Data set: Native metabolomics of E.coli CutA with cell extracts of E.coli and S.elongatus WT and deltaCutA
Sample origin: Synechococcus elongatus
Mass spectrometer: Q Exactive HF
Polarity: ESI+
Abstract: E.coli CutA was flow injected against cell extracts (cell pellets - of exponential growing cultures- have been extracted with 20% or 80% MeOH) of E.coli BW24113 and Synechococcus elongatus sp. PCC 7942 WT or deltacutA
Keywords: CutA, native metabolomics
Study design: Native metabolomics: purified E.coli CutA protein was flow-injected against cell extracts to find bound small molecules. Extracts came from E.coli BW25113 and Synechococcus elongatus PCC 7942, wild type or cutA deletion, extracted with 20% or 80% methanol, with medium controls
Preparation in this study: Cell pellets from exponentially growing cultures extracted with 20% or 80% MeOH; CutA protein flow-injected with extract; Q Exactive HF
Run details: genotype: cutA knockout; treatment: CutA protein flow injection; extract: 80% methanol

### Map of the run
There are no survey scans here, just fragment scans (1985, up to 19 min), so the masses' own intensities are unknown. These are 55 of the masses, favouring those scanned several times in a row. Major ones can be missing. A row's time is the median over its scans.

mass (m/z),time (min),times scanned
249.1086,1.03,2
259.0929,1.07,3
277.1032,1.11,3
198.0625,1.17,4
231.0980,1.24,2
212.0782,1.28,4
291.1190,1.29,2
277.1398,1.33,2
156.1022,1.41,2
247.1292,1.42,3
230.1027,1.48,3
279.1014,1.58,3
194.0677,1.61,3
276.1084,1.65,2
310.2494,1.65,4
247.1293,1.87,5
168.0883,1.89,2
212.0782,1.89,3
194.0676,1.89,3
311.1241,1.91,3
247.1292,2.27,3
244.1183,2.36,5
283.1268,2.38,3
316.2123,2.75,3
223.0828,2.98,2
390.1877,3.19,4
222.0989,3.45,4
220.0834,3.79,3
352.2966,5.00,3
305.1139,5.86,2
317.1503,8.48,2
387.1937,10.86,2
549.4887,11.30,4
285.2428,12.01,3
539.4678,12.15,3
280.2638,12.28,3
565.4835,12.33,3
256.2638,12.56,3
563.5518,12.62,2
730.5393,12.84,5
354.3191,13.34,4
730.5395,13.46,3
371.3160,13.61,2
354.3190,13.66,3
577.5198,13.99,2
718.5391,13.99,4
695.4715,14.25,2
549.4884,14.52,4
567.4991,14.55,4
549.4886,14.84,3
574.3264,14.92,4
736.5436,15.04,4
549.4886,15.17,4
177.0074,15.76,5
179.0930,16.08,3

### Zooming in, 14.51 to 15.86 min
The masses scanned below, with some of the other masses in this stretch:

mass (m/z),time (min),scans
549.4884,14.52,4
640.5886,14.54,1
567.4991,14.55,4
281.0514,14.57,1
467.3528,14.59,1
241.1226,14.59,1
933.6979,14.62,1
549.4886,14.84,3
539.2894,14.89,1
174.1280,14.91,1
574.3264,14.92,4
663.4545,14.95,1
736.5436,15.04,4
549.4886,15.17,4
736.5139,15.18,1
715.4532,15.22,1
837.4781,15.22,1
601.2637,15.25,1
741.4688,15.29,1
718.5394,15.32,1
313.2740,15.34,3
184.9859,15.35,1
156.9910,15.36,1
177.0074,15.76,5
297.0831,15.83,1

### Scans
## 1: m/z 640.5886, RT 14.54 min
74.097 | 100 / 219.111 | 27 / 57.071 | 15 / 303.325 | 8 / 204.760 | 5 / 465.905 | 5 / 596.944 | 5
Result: Composition C39H78NO5+; not identified further. Confidence 0.92.
Fragment ions: 57.071: C4H9+

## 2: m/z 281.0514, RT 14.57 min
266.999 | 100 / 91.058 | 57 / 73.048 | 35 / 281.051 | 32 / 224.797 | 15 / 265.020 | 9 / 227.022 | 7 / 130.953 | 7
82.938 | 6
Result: Likely siloxane background ion. Confidence 0.95.

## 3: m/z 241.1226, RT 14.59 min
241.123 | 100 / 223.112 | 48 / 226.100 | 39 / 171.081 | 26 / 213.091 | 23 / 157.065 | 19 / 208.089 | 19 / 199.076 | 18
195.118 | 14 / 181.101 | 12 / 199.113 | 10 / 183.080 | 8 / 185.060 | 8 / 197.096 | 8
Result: Composition C16H17O2+; not identified further. Confidence 1.00.
Fragment ions: 241.123: precursor; 226.100: C15H14O2+•; 223.112: C16H15O+ loss of H2O; 213.091: C14H13O2+ loss of C2H4; 208.089: C15H12O+•; 199.113: C14H15O+ loss of C2H2O; 199.076: C13H11O2+ loss of C3H6; 197.096: C14H13O+ loss of C2H4O; 195.118: C15H15+ loss of CH2O2; 185.060: C12H9O2+ loss of C4H8; 183.080: C13H11O+ loss of C3H6O; 181.101: C14H13+ loss of C2H4O2; 171.081: C12H11O+ loss of C4H6O; 157.065: C11H9O+ loss of C5H8O

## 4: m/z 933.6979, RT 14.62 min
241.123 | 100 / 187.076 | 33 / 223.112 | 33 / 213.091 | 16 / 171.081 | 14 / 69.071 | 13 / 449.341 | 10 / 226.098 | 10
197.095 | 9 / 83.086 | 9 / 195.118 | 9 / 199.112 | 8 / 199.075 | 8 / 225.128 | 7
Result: Composition C62H93O6+; not identified further. Confidence 0.92. Likely class: Prenol lipids.
Chance of each structure for C31H46O3 [2M+H]+: 23% Phytonadione epoxide, (E,2S,3R)-, CC(=CCC12OC1(C)C(=O)c1ccccc1C2=O)CCCC(C)CCCC(C)CCCC(C)C; 19% CC(=CCC1=C(C)C(=O)c2ccccc2C1=O)CC(O)CC(C)CCCC(C)CCCC(C)C; 58% none of these
Fragment ions: 241.123: C16H17O2+; 225.128: C16H17O+; 223.112: C16H15O+; 213.091: C14H13O2+; 199.112: C14H15O+; 199.075: C13H11O2+; 195.118: C15H15+; 187.076: C12H11O2+; 171.081: C12H11O+; 83.086: C6H11+; 69.071: C5H9+

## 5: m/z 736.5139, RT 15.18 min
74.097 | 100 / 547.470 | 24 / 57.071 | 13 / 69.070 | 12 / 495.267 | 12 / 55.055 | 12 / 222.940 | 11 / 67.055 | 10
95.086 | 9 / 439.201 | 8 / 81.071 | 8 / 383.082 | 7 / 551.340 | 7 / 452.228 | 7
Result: Small ions: 95.086 C7H11+, 74.097 C4H12N+, 69.070 C5H9+.

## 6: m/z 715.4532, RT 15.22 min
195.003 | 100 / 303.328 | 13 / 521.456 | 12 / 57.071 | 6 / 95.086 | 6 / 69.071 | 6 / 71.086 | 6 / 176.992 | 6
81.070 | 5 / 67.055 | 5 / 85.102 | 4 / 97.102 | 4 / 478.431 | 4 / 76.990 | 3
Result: Best ion formula, uncertain: C36H69NaO10P+.
Fragment ions: 521.456: C31H62NaO4+ loss of C5H7O6P; 195.003: C3H9NaO6P+; 176.992: C3H7NaO5P+; 95.086: C7H11+; 85.102: C6H13+; 81.070: C6H9+; 71.086: C5H11+; 69.071: C5H9+; 67.055: C5H7+; 57.071: C4H9+

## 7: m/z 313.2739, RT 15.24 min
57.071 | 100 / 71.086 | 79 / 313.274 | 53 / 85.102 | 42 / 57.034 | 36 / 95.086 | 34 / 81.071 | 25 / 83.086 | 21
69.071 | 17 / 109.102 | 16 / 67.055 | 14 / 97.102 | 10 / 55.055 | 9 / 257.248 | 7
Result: Composition C19H37O3+; not identified further. Confidence 1.00. Likely class: Glycerolipids. Possibly formed in the source.
Fragment ions: 313.274: precursor; 257.248: C16H33O2+ loss of C3H4O; 109.102: C8H13+; 97.102: C7H13+; 95.086: C7H11+; 85.102: C6H13+; 83.086: C6H11+; 81.071: C6H9+; 71.086: C5H11+; 69.071: C5H9+; 67.055: C5H7+; 57.071: C4H9+; 57.034: C3H5O+; 55.055: C4H7+

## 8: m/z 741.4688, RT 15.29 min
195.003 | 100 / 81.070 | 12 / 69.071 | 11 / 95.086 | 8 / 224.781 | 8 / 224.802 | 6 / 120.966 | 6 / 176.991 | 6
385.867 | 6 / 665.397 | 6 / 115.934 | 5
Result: Likely formula C38H71O10P ([M+Na]+, ion C38H71NaO10P+). Confidence 0.96. Likely class: Glycerophospholipids.
Fragment ions: 195.003: C3H9NaO6P+; 95.086: C7H11+; 81.070: C6H9+; 69.071: C5H9+

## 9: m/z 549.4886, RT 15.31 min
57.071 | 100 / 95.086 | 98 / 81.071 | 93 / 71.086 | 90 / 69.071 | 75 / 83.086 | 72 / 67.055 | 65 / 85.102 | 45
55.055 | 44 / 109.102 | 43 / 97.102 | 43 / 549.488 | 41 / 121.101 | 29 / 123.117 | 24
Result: Likely formula C35H66O5 ([M+H-H2O]+, ion C35H65O4+). Confidence 0.97. Likely class: Glycerolipids.
Fragment ions: 549.488: precursor; 123.117: C9H15+; 121.101: C9H13+; 109.102: C8H13+; 97.102: C7H13+; 95.086: C7H11+; 85.102: C6H13+; 83.086: C6H11+; 81.071: C6H9+; 71.086: C5H11+; 69.071: C5H9+; 67.055: C5H7+; 57.071: C4H9+; 55.055: C4H7+

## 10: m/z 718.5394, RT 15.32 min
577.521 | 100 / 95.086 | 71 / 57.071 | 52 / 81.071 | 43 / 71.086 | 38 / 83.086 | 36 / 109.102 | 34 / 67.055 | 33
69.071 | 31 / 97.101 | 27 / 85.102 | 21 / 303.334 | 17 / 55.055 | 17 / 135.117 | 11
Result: Lipid: PE 34:1 (C39H76NO8P, [M+H]+).
Fragment ions: 577.521: C37H69O4+ loss of C2H8NO4P; 135.117: C10H15+; 109.102: C8H13+; 97.101: C7H13+; 95.086: C7H11+; 85.102: C6H13+; 83.086: C6H11+; 81.071: C6H9+; 71.086: C5H11+; 69.071: C5H9+; 67.055: C5H7+; 57.071: C4H9+; 55.055: C4H7+

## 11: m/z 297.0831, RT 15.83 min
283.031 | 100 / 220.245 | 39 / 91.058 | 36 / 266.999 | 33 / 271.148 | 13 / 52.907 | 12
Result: Likely iron adduct ion: FeC10H25O4S+. Confidence 0.68.

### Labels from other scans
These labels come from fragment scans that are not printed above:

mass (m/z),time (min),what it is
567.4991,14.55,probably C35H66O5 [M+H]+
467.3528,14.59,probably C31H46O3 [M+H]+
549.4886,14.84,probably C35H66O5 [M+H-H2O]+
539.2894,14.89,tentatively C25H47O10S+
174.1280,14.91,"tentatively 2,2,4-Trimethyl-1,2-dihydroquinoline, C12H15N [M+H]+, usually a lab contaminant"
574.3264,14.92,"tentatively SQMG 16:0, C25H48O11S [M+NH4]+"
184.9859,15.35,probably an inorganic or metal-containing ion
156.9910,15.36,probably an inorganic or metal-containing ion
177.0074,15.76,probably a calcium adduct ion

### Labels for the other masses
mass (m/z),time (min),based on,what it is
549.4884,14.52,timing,probably [M+H-H2O]+ of the molecule that gives 567.4991 (C35H66O5)
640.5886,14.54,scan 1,C39H78NO5+
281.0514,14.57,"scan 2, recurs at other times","probably a siloxane background ion (perhaps background, or a peak's tail)"
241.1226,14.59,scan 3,C16H17O2+
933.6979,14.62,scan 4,C62H93O6+
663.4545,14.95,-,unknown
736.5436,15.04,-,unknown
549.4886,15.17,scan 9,probably C35H66O5 [M+H-H2O]+
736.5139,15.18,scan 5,unknown
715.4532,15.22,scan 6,tentatively C36H69NaO10P+
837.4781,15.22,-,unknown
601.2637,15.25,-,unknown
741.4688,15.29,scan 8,probably C38H71O10P [M+Na]+
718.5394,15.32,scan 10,"PE 34:1, C39H76NO8P [M+H]+"
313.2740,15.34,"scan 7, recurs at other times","C19H37O3+ (perhaps background, or a peak's tail)"
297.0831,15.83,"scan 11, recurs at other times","probably an iron adduct ion (perhaps background, or a peak's tail)"

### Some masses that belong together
- At 14.55 min, 2 masses probably come from one molecule, C35H66O5: 567.4991 [M+H]+ and 549.4884 [M+H-H2O]+.